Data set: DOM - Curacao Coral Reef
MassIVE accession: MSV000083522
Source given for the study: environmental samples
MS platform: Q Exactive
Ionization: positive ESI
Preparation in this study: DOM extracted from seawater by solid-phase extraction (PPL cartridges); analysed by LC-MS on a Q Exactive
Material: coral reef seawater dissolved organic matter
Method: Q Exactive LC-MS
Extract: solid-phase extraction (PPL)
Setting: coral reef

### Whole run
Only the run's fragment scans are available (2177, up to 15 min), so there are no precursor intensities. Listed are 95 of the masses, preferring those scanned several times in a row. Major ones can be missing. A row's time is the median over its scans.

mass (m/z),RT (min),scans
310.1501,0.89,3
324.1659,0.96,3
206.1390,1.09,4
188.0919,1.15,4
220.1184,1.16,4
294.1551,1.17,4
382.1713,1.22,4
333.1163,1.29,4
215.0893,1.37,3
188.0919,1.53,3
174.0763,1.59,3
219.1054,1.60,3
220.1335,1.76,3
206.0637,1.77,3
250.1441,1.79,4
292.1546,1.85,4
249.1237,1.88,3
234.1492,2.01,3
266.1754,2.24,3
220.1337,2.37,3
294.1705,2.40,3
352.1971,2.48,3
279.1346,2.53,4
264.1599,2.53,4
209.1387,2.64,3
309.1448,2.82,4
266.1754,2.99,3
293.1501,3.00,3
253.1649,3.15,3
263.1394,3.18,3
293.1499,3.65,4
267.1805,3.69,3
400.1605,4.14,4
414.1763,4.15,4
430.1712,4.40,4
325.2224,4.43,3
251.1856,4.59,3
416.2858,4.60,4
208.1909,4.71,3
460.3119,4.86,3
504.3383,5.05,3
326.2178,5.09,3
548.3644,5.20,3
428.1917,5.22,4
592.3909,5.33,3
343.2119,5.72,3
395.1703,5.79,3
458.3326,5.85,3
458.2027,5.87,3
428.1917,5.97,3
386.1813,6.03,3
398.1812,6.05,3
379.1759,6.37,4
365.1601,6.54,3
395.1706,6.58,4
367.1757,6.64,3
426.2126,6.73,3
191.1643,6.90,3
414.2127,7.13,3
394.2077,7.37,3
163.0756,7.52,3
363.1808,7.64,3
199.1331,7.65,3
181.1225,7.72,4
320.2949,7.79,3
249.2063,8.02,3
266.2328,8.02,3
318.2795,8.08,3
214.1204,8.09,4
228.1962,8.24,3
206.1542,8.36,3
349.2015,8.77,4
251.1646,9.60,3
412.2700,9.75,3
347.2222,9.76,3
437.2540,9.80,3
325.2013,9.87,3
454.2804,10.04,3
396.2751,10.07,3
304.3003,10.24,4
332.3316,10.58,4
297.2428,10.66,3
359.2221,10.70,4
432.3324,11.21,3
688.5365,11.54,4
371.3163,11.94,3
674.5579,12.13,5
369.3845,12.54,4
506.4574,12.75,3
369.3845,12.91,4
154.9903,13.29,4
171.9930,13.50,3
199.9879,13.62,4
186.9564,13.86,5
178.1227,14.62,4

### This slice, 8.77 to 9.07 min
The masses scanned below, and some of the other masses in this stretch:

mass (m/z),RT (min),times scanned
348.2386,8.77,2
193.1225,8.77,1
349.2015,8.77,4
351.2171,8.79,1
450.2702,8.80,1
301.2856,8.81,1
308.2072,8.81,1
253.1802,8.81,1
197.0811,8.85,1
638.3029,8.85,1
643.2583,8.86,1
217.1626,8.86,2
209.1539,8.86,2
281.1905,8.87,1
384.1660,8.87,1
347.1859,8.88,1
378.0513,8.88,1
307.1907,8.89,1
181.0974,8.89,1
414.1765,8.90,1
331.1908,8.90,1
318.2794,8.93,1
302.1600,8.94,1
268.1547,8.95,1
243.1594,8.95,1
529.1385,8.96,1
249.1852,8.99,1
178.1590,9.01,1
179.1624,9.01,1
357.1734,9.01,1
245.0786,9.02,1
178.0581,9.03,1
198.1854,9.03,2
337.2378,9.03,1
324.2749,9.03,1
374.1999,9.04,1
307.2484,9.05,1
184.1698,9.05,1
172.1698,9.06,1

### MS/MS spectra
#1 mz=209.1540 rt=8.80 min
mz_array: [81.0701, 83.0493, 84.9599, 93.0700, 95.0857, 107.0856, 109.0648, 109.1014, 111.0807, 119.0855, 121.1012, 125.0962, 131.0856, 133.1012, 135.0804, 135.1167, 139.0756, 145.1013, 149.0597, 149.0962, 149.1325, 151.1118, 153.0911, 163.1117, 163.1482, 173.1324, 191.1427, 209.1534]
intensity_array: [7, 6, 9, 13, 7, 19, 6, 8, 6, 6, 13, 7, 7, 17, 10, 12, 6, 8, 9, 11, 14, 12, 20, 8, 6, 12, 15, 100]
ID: Ion formula C13H21O2+; adduct and structure open.
Peaks: m/z 81.0701 C6H9+ (C7H12O2 lost); m/z 83.0493 C5H7O+ (C8H14O lost); m/z 93.0700 C7H9+ (C6H12O2 lost); m/z 95.0857 C7H11+ (C6H10O2 lost); m/z 107.0856 C8H11+ (C5H10O2 lost); m/z 109.0648 C7H9O+ (C6H12O lost); m/z 109.1014 C8H13+ (C5H8O2 lost); m/z 111.0807 C7H11O+ (C6H10O lost); m/z 119.0855 C9H11+ (C4H10O2 lost); m/z 121.1012 C9H13+ (C4H8O2 lost); m/z 125.0962 C8H13O+ (C5H8O lost); m/z 131.0856 C10H11+; m/z 133.1012 C10H13+ (C3H8O2 lost); m/z 135.0804 C9H11O+ (C4H10O lost); m/z 135.1167 C10H15+ (C3H6O2 lost); m/z 139.0756 C8H11O2+ (C5H10 lost); m/z 145.1013 C11H13+; m/z 149.0962 C10H13O+ (C3H8O lost); m/z 149.1325 C11H17+ (C2H4O2 lost); m/z 151.1118 C10H15O+ (C3H6O lost); m/z 153.0911 C9H13O2+ (C4H8 lost); m/z 163.1117 C11H15O+ (C2H6O lost); m/z 163.1482 C12H19+ (CH2O2 lost); m/z 173.1324 C13H17+ (2 H2O lost); m/z 191.1427 C13H19O+ (H2O lost); m/z 209.1534 C13H21O2+ (precursor)

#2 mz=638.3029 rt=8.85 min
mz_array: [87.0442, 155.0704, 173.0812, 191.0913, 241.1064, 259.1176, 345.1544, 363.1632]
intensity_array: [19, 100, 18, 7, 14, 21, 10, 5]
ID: Likely CC(O)CC(=O)OC(C)CC(=O)OC(C)CC(=O)OC(C)CC(=O)OC(C)CC(=O)OC(C)CC(=O)OC(C)CC(=O)O (C28H44O15, [M+NH4]+). Class: Carboxylic acids and derivatives.
Peaks: m/z 87.0442 C4H7O2+; m/z 155.0704 C8H11O3+; m/z 173.0812 C8H13O4+; m/z 191.0913 C8H15O5+; m/z 241.1064 C12H17O5+; m/z 259.1176 C12H19O6+; m/z 345.1544 C16H25O8+
Possible structures for C28H44O15 [M+NH4]+ (probability): CC(O)CC(=O)OC(C)CC(=O)OC(C)CC(=O)OC(C)CC(=O)OC(C)CC(=O)OC(C)CC(=O)OC(C)CC(=O)O (0.74); none of these (0.26)

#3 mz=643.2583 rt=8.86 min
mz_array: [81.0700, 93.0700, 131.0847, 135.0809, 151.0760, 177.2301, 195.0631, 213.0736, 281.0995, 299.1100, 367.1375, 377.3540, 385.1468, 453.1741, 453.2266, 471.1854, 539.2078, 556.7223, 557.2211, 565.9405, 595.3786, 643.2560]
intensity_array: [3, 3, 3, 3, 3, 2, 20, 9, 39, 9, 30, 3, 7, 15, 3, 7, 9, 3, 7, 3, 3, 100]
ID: Comes out with scan 2, and the two masses fit one molecule, C28H44O15, as [M+NH4]+ there and [M+Na]+ here. Likely CC(O)CC(=O)OC(C)CC(=O)OC(C)CC(=O)OC(C)CC(=O)OC(C)CC(=O)OC(C)CC(=O)OC(C)CC(=O)O (C28H44O15, [M+Na]+). Class: Carboxylic acids and derivatives.
Peaks: m/z 81.0700 C6H9+; m/z 93.0700 C7H9+; m/z 131.0847 C10H11+; m/z 135.0809 C9H11O+; m/z 151.0760 C9H11O2+; m/z 195.0631 C8H12NaO4+; m/z 213.0736 C8H14NaO5+; m/z 281.0995 C12H18NaO6+; m/z 299.1100 C12H20NaO7+; m/z 367.1375 C16H24NaO8+; m/z 385.1468 C16H26NaO9+; m/z 453.1741 C20H30NaO10+ (C8H14O5 lost); m/z 453.2266 C27H33O6+; m/z 471.1854 C22H31O11+ (C6H13NaO4 lost); m/z 557.2211 C24H38NaO13+ (C4H6O2 lost); m/z 643.2560 C28H44NaO15+ (precursor)
Possible structures for C28H44O15 [M+Na]+ (probability): CC(O)CC(=O)OC(C)CC(=O)OC(C)CC(=O)OC(C)CC(=O)OC(C)CC(=O)OC(C)CC(=O)OC(C)CC(=O)O (0.78); none of these (0.22)

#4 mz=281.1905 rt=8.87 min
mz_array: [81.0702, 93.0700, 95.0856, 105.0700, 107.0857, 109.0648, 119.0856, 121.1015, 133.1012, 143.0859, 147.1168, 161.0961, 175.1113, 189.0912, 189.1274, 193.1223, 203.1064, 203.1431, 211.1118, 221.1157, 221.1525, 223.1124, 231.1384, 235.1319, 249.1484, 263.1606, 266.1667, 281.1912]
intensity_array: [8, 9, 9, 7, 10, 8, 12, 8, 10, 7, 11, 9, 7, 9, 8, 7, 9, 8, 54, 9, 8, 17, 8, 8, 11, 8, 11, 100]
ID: Ion formula C20H25O+; adduct and structure open.
Peaks: m/z 81.0702 C6H9+; m/z 93.0700 C7H9+ (C13H16O lost); m/z 95.0856 C7H11+ (C13H14O lost); m/z 105.0700 C8H9+ (C12H16O lost); m/z 107.0857 C8H11+ (C12H14O lost); m/z 109.0648 C7H9O+ (C13H16 lost); m/z 119.0856 C9H11+ (C11H14O lost); m/z 121.1015 C9H13+ (C11H12O lost); m/z 133.1012 C10H13+ (C10H12O lost); m/z 143.0859 C11H11+ (C9H14O lost); m/z 147.1168 C11H15+ (C9H10O lost); m/z 161.0961 C11H13O+ (C9H12 lost); m/z 175.1113 C12H15O+ (C8H10 lost); m/z 189.1274 C13H17O+ (C7H8 lost); m/z 203.1431 C14H19O+ (C6H6 lost); m/z 211.1118 C15H15O+ (C5H10 lost); m/z 223.1124 C16H15O+ (C4H10 lost); m/z 266.1667 C19H22O+•; m/z 281.1912 C20H25O+ (precursor)

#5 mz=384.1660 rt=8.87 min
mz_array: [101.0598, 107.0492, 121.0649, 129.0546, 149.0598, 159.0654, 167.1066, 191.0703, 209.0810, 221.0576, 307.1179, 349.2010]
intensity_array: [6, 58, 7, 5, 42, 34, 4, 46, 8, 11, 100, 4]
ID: Likely formula C18H22O8 ([M+NH4]+, ion C18H26NO8+).
Peaks: m/z 101.0598 C5H9O2+; m/z 107.0492 C7H7O+; m/z 121.0649 C8H9O+; m/z 129.0546 C6H9O3+; m/z 149.0598 C9H9O2+; m/z 159.0654 C7H11O4+; m/z 167.1066 C10H15O2+; m/z 191.0703 C11H11O3+ (C7H15NO5 lost); m/z 209.0810 C11H13O4+ (C7H13NO4 lost); m/z 307.1179 C16H19O6+ (C2H7NO2 lost)

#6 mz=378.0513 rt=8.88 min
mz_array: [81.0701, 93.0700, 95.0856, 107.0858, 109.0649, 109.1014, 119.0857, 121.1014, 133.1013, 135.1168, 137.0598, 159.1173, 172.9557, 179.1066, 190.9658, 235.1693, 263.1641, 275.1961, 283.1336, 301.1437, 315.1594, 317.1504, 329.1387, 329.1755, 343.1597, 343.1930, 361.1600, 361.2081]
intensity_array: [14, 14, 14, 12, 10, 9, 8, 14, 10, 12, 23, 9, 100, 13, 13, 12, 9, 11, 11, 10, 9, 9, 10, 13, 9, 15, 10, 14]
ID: Fragments with one fitting formula: 159.1173 C12H15+, 137.0598 C8H9O2+, 135.1168 C10H15+, 133.1013 C10H13+, 121.1014 C9H13+, 119.0857 C9H11+, 109.1014 C8H13+, 109.0649 C7H9O+, 107.0858 C8H11+, 95.0856 C7H11+, 93.0700 C7H9+, 81.0701 C6H9+. No confident formula. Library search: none.

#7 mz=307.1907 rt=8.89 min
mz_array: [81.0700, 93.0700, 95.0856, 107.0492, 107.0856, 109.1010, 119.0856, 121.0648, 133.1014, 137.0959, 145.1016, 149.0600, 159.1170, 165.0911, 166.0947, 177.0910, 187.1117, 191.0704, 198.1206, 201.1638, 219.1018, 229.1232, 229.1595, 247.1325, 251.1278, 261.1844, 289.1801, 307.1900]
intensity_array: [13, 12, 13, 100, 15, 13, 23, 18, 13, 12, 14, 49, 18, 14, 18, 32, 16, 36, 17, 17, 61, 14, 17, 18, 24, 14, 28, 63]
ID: Ion formula C18H27O4+; adduct and structure open.
Peaks: m/z 81.0700 C6H9+; m/z 93.0700 C7H9+; m/z 95.0856 C7H11+; m/z 107.0492 C7H7O+; m/z 107.0856 C8H11+; m/z 109.1010 C8H13+ (C10H14O4 lost); m/z 119.0856 C9H11+ (C9H16O4 lost); m/z 121.0648 C8H9O+ (C10H18O3 lost); m/z 133.1014 C10H13+ (C8H14O4 lost); m/z 137.0959 C9H13O+ (C9H14O3 lost); m/z 145.1016 C11H13+ (C7H14O4 lost); m/z 149.0600 C9H9O2+ (C9H18O2 lost); m/z 159.1170 C12H15+ (C6H12O4 lost); m/z 165.0911 C10H13O2+ (C8H14O2 lost); m/z 177.0910 C11H13O2+ (C7H14O2 lost); m/z 187.1117 C13H15O+ (C5H12O3 lost); m/z 191.0704 C11H11O3+ (C7H16O lost); m/z 201.1638 C15H21+ (C3H6O4 lost); m/z 219.1018 C13H15O3+ (C5H12O lost); m/z 229.1232 C15H17O2+; m/z 229.1595 C16H21O+ (C2H6O3 lost); m/z 247.1325 C15H19O3+ (C3H8O lost); m/z 251.1278 C14H19O4+ (C4H8 lost); m/z 261.1844 C17H25O2+ (CH2O2 lost); m/z 289.1801 C18H25O3+ (H2O lost); m/z 307.1900 C18H27O4+ (precursor)

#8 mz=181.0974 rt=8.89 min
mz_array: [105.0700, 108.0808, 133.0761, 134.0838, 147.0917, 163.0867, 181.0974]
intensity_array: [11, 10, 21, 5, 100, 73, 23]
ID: Ion formula C9H13N2O2+; adduct and structure open. Class: Benzene and substituted derivatives.
Peaks: m/z 105.0700 C8H9+ (CH4N2O2 lost); m/z 108.0808 C7H10N+ (C2H3NO2 lost); m/z 133.0761 C8H9N2+ (CH4O2 lost); m/z 163.0867 C9H11N2O+ (H2O lost); m/z 181.0974 C9H13N2O2+ (precursor)

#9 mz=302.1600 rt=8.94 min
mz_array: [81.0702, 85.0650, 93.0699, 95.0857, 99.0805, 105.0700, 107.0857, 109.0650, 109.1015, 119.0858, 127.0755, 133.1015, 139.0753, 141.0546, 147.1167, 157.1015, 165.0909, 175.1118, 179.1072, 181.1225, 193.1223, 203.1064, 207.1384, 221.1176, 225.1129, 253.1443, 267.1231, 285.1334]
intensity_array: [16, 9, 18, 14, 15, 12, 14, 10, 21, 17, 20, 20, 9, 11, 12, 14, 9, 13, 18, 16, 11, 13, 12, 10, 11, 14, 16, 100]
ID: Ion formula C14H24NO6+; adduct and structure open.
Peaks: m/z 81.0702 C6H9+; m/z 85.0650 C5H9O+; m/z 93.0699 C7H9+; m/z 95.0857 C7H11+; m/z 99.0805 C6H11O+; m/z 105.0700 C8H9+ (C6H15NO6 lost); m/z 107.0857 C8H11+ (C6H13NO6 lost); m/z 109.0650 C7H9O+ (C7H15NO5 lost); m/z 109.1015 C8H13+ (C6H11NO6 lost); m/z 119.0858 C9H11+ (C5H13NO6 lost); m/z 127.0755 C7H11O2+ (C7H13NO4 lost); m/z 133.1015 C10H13+ (C4H11NO6 lost); m/z 139.0753 C8H11O2+ (C6H13NO4 lost); m/z 141.0546 C7H9O3+ (C7H15NO3 lost); m/z 147.1167 C11H15+ (C3H9NO6 lost); m/z 157.1015 C12H13+; m/z 165.0909 C10H13O2+ (C4H11NO4 lost); m/z 175.1118 C12H15O+; m/z 179.1072 C11H15O2+ (C3H9NO4 lost); m/z 181.1225 C11H17O2+ (C3H7NO4 lost); m/z 193.1223 C12H17O2+ (C2H7NO4 lost); m/z 203.1064 C13H15O2+; m/z 207.1384 C13H19O2+ (CH5NO4 lost); m/z 221.1176 C13H17O3+; m/z 225.1129 C12H17O4+ (C2H7NO2 lost); m/z 267.1231 C14H19O5+ (H2O + NH3 lost); m/z 285.1334 C14H21O6+ (NH3 lost)

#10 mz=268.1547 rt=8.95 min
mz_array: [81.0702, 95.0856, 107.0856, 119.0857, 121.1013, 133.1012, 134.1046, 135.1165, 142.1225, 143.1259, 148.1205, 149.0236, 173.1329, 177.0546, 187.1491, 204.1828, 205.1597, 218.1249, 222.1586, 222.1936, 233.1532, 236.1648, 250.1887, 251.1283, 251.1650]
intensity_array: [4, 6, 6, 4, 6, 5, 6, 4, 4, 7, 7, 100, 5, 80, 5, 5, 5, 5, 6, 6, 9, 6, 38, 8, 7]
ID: Likely formula C14H18O4 ([M+NH4]+, ion C14H22NO4+). Much of the strong signal is not assigned to this ion.

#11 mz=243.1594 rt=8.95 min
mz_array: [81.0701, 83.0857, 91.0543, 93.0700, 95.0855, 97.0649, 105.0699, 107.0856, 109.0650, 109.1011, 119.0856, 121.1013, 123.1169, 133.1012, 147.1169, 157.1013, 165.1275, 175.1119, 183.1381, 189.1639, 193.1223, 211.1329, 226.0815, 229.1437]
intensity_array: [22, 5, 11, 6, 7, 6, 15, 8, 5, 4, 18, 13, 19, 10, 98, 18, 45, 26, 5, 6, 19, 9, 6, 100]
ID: A weak lead: FA 12:2;O2 methyl ester, C13H22O4, [M+H]+.
Peaks: m/z 81.0701 C6H9+ (C7H14O4 lost); m/z 83.0857 C6H11+ (C7H12O4 lost); m/z 91.0543 C7H7+; m/z 93.0700 C7H9+ (C6H14O4 lost); m/z 95.0855 C7H11+ (C6H12O4 lost); m/z 97.0649 C6H9O+ (C7H14O3 lost); m/z 105.0699 C8H9+; m/z 107.0856 C8H11+ (C5H12O4 lost); m/z 109.0650 C7H9O+ (C6H14O3 lost); m/z 109.1011 C8H13+ (C5H10O4 lost); m/z 119.0856 C9H11+; m/z 121.1013 C9H13+ (C4H10O4 lost); m/z 123.1169 C9H15+ (C4H8O4 lost); m/z 133.1012 C10H13+; m/z 147.1169 C11H15+; m/z 157.1013 C12H13+; m/z 165.1275 C11H17O+ (C2H6O3 lost); m/z 175.1119 C12H15O+; m/z 183.1381 C11H19O2+ (C2H4O2 lost); m/z 193.1223 C12H17O2+; m/z 211.1329 C12H19O3+ (CH4O lost); m/z 229.1437 C12H21O4+ (CH2 lost)

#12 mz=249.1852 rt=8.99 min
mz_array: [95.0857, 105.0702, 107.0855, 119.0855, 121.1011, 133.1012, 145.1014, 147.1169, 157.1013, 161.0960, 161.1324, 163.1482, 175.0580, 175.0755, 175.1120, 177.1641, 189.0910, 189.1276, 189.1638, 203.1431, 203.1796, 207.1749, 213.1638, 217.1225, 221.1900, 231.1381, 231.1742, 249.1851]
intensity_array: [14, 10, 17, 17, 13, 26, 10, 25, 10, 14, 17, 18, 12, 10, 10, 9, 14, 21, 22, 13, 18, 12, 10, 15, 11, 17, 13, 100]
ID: Ion formula C16H25O2+; adduct and structure open.
Peaks: m/z 95.0857 C7H11+ (C9H14O2 lost); m/z 105.0702 C8H9+ (C8H16O2 lost); m/z 107.0855 C8H11+ (C8H14O2 lost); m/z 119.0855 C9H11+ (C7H14O2 lost); m/z 121.1011 C9H13+ (C7H12O2 lost); m/z 133.1012 C10H13+ (C6H12O2 lost); m/z 145.1014 C11H13+ (C5H12O2 lost); m/z 147.1169 C11H15+ (C5H10O2 lost); m/z 161.0960 C11H13O+ (C5H12O lost); m/z 161.1324 C12H17+ (C4H8O2 lost); m/z 163.1482 C12H19+ (C4H6O2 lost); m/z 175.1120 C12H15O+ (C4H10O lost); m/z 177.1641 C13H21+ (C3H4O2 lost); m/z 189.1276 C13H17O+ (C3H8O lost); m/z 189.1638 C14H21+ (C2H4O2 lost); m/z 203.1431 C14H19O+ (C2H6O lost); m/z 203.1796 C15H23+ (CH2O2 lost); m/z 207.1749 C14H23O+ (C2H2O lost); m/z 213.1638 C16H21+ (2 H2O lost); m/z 221.1900 C15H25O+ (CO lost); m/z 231.1742 C16H23O+ (H2O lost); m/z 249.1851 C16H25O2+ (precursor)

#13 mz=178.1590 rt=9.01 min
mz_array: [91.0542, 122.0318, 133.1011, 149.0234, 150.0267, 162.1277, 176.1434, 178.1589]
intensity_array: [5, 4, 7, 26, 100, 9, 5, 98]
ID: Ion formula C12H20N+; adduct and structure open. Much of the strong signal is not assigned to this ion.

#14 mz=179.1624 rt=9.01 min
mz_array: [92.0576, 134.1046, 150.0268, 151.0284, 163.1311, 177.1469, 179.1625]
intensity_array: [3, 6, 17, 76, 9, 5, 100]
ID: Ion formula C12H20N+; adduct and structure open. The selected precursor is its M+1 isotope peak.

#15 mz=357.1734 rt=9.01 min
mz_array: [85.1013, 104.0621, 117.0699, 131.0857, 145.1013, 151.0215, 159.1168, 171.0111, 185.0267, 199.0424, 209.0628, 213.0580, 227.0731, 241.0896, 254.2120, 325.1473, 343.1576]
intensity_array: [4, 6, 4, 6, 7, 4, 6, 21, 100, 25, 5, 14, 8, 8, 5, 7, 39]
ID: Likely formula C18H28O5S ([M+H]+, ion C18H29O5S+).
Peaks: m/z 85.1013 C6H13+; m/z 117.0699 C9H9+; m/z 131.0857 C10H11+; m/z 145.1013 C11H13+; m/z 151.0215 C8H7OS+; m/z 159.1168 C12H15+ (C6H14O5S lost); m/z 171.0111 C7H7O3S+ (C11H22O2 lost); m/z 185.0267 C8H9O3S+ (C10H20O2 lost); m/z 199.0424 C9H11O3S+ (C9H18O2 lost); m/z 209.0628 C11H13O2S+ (C7H16O3 lost); m/z 213.0580 C10H13O3S+ (C8H16O2 lost); m/z 227.0731 C11H15O3S+ (C7H14O2 lost); m/z 241.0896 C12H17O3S+ (C6H12O2 lost); m/z 325.1473 C17H25O4S+ (CH4O lost); m/z 343.1576 C17H27O5S+ (CH2 lost)

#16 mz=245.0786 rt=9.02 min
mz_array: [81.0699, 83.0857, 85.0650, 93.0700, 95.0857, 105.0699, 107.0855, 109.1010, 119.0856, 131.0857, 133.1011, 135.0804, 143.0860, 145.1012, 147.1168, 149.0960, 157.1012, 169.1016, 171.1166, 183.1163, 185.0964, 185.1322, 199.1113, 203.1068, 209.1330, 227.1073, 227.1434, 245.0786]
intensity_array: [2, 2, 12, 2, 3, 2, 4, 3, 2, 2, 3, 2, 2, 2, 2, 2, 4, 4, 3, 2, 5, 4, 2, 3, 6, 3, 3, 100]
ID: Ion formula probably C12H14NaO4+. A better scan would help confirm this.
Peaks: m/z 81.0699 C6H9+ (C6H5NaO4 lost); m/z 83.0857 C6H11+ (C6H3NaO4 lost); m/z 85.0650 C5H9O+ (C7H5NaO3 lost); m/z 93.0700 C7H9+ (C5H5NaO4 lost); m/z 95.0857 C7H11+ (C5H3NaO4 lost); m/z 105.0699 C8H9+ (C4H5NaO4 lost); m/z 107.0855 C8H11+ (C4H3NaO4 lost); m/z 109.1010 C8H13+ (C4HNaO4 lost); m/z 119.0856 C9H11+ (C3H3NaO4 lost); m/z 131.0857 C10H11+ (C2H3NaO4 lost); m/z 133.1011 C10H13+ (C2HNaO4 lost); m/z 135.0804 C9H11O+ (C3H3NaO3 lost); m/z 143.0860 C11H11+ (CH3NaO4 lost); m/z 149.0960 C10H13O+ (C2HNaO3 lost); m/z 245.0786 C12H14NaO4+ (precursor)

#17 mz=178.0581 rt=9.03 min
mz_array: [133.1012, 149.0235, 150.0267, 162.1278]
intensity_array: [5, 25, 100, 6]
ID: Precursor loses C2H4 to 150.0267. No confident formula. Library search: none.

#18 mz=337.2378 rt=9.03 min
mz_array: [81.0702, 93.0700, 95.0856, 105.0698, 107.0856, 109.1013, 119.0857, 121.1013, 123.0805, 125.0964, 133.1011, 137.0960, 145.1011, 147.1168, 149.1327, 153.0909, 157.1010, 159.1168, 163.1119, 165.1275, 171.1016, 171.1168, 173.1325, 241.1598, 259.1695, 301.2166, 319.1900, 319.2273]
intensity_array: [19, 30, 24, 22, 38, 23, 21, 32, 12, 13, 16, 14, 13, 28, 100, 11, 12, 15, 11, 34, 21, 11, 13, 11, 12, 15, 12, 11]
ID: Ion formula C20H33O4+; adduct and structure open.
Peaks: m/z 81.0702 C6H9+; m/z 93.0700 C7H9+; m/z 95.0856 C7H11+; m/z 105.0698 C8H9+; m/z 107.0856 C8H11+; m/z 109.1013 C8H13+; m/z 119.0857 C9H11+; m/z 121.1013 C9H13+; m/z 123.0805 C8H11O+; m/z 125.0964 C8H13O+; m/z 133.1011 C10H13+; m/z 137.0960 C9H13O+; m/z 145.1011 C11H13+ (C9H20O4 lost); m/z 147.1168 C11H15+ (C9H18O4 lost); m/z 149.1327 C11H17+ (C9H16O4 lost); m/z 153.0909 C9H13O2+ (C11H20O2 lost); m/z 157.1010 C12H13+; m/z 159.1168 C12H15+ (C8H18O4 lost); m/z 163.1119 C11H15O+ (C9H18O3 lost); m/z 165.1275 C11H17O+ (C9H16O3 lost); m/z 171.1016 C9H15O3+ (C11H18O lost); m/z 171.1168 C13H15+; m/z 173.1325 C13H17+ (C7H16O4 lost); m/z 259.1695 C17H23O2+; m/z 301.2166 C20H29O2+ (2 H2O lost); m/z 319.2273 C20H31O3+ (H2O lost)

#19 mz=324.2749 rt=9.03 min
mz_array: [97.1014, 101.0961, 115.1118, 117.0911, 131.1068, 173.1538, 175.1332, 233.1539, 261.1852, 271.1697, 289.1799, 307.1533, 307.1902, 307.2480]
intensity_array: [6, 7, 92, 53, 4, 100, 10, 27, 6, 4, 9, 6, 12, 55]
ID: Likely formula C16H34O5 ([M+NH4]+, ion C16H38NO5+). Class: Organooxygen compounds.
Peaks: m/z 97.1014 C7H13+; m/z 101.0961 C6H13O+; m/z 115.1118 C7H15O+; m/z 117.0911 C6H13O2+; m/z 131.1068 C7H15O2+; m/z 173.1538 C10H21O2+; m/z 175.1332 C9H19O3+; m/z 307.2480 C16H35O5+ (NH3 lost)
Possible structures for C16H34O5 [M+NH4]+ (probability): CCCCOCC(C)OCC(C)OCC(C)OCC(C)O (0.45); 3-[3-[3-(3-butoxypropoxy)propoxy]propoxy]propan-1-ol, CCCCOCCCOCCCOCCCOCCCO (0.16); 2-[2-[2-(2-butoxypropoxy)propoxy]propoxy]propan-1-ol, CCCCOC(C)COC(C)COC(C)COC(C)CO (0.04); none of these (0.35)

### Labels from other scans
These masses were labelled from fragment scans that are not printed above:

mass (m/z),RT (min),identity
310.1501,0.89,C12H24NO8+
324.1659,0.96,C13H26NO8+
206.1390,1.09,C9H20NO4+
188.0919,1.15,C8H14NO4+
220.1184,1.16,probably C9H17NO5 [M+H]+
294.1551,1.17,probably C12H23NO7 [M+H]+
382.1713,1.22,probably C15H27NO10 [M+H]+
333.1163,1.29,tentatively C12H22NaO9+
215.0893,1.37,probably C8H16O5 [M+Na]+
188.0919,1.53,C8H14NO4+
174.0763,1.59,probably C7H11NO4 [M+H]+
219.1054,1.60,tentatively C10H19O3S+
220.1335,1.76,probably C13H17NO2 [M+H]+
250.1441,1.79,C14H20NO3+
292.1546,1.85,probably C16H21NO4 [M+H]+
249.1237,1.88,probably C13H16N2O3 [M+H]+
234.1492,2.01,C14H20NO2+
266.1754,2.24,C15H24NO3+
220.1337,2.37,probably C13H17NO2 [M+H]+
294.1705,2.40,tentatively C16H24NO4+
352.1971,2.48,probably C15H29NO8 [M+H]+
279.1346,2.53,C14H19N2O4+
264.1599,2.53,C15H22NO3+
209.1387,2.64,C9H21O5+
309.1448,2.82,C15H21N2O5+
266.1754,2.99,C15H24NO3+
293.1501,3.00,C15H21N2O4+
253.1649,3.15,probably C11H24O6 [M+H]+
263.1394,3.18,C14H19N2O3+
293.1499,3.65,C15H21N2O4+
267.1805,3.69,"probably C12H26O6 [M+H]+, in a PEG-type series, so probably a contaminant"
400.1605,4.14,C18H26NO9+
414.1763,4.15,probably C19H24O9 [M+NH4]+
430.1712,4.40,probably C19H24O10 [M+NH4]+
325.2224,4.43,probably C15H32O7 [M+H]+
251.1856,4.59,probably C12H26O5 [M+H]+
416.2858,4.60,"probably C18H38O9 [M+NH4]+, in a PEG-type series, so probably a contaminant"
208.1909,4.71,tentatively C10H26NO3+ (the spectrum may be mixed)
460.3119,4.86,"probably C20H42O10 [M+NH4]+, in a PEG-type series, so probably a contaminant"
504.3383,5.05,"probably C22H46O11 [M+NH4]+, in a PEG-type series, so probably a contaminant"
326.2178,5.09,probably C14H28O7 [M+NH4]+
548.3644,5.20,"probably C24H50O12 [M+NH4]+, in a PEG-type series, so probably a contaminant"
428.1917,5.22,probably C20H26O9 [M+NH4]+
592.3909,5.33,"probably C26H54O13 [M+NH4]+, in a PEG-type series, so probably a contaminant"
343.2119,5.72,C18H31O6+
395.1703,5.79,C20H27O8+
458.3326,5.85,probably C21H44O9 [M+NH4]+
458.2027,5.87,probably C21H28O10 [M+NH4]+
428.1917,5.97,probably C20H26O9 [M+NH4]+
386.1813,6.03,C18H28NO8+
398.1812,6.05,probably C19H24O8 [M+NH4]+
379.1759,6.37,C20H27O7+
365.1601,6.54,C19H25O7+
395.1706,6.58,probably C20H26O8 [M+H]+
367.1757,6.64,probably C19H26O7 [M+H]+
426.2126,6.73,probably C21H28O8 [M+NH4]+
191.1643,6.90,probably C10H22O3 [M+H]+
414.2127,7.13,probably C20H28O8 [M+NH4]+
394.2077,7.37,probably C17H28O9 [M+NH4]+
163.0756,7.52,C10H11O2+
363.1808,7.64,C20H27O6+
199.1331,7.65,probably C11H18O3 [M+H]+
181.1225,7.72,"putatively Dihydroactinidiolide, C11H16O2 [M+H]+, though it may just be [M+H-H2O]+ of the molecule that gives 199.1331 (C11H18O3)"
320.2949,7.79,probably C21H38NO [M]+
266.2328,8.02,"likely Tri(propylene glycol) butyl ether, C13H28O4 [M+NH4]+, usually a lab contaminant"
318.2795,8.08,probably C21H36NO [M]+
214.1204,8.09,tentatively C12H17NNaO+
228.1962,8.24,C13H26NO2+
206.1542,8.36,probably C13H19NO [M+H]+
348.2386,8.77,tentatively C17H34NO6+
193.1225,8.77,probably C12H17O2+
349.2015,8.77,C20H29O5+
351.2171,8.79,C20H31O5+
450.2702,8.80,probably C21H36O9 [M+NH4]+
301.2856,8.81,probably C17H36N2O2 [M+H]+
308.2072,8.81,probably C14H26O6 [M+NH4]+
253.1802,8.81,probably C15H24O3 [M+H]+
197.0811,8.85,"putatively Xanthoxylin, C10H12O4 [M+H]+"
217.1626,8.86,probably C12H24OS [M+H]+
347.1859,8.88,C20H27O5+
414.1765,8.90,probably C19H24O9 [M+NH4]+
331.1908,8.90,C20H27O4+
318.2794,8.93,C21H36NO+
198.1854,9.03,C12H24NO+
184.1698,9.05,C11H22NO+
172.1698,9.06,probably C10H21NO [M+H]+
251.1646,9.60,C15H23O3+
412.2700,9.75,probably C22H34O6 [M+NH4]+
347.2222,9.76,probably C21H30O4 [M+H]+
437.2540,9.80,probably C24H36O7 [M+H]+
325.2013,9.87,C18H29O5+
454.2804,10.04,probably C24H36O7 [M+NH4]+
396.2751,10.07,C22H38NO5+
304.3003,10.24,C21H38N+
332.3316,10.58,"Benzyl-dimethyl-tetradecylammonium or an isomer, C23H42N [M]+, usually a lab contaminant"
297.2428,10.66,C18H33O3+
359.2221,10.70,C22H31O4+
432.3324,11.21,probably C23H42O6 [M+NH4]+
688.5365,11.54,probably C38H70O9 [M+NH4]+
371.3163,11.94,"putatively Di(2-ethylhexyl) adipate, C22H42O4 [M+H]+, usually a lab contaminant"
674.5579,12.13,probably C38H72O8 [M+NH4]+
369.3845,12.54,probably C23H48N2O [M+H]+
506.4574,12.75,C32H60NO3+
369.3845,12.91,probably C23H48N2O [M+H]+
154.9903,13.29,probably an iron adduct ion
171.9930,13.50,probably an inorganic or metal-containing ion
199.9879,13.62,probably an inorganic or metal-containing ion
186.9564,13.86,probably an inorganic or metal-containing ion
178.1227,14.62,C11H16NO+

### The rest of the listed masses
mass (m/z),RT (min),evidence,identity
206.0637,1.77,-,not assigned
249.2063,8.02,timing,"probably [M+H]+ of the molecule that gives 266.2328 (likely Tri(propylene glycol) butyl ether), usually a lab contaminant"
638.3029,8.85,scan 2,"likely CC(O)CC(=O)OC(C)CC(=O)OC(C)CC(=O)OC(C)CC(=O)OC(C)CC(=O)OC(C)CC(=O)OC(C)CC(=O)O, C28H44O15 [M+NH4]+, usually a lab contaminant"
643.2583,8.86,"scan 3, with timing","probably [M+Na]+ of the molecule that gives 638.3029 (C28H44O15), usually a lab contaminant"
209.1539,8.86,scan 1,C13H21O2+
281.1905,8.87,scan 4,C20H25O+
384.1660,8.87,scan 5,probably C18H22O8 [M+NH4]+
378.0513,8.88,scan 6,not assigned
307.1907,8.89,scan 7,C18H27O4+
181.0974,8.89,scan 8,C9H13N2O2+
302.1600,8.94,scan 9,C14H24NO6+
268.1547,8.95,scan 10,probably C14H18O4 [M+NH4]+ (the spectrum may be mixed)
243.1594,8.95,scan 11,"tentatively FA 12:2;O2 methyl ester, C13H22O4 [M+H]+"
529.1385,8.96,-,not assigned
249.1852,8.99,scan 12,C16H25O2+
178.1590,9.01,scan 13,probably C12H20N+ (the spectrum may be mixed)
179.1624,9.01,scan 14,perhaps an isotope peak of C12H20N+
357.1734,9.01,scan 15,probably C18H28O5S [M+H]+
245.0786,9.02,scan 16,tentatively C12H14NaO4+
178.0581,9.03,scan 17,not assigned
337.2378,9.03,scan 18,C20H33O4+
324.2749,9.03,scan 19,probably C16H34O5 [M+NH4]+
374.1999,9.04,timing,probably [M+NH4]+ of the molecule that gives 357.1734 (C18H28O5S)
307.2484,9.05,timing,probably [M+H]+ of the molecule that gives 324.2749 (C16H34O5)

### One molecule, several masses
- At 8.02 min, 2 masses probably come from one molecule, likely Tri(propylene glycol) butyl ether (C13H28O4), usually a lab contaminant: 266.2328 [M+NH4]+ and 249.2063 [M+H]+.
- At 8.85 min, 2 masses probably come from one molecule, likely CC(O)CC(=O)OC(C)CC(=O)OC(C)CC(=O)OC(C)CC(=O)OC(C)CC(=O)OC(C)CC(=O)OC(C)CC(=O)O (C28H44O15), usually a lab contaminant: 638.3029 [M+NH4]+ and 643.2583 [M+Na]+.
- At 9.01 min, 2 masses probably come from one molecule, C18H28O5S: 357.1734 [M+H]+ and 374.1999 [M+NH4]+.
- At 9.03 min, 2 masses probably come from one molecule, C16H34O5: 324.2749 [M+NH4]+ and 307.2484 [M+H]+.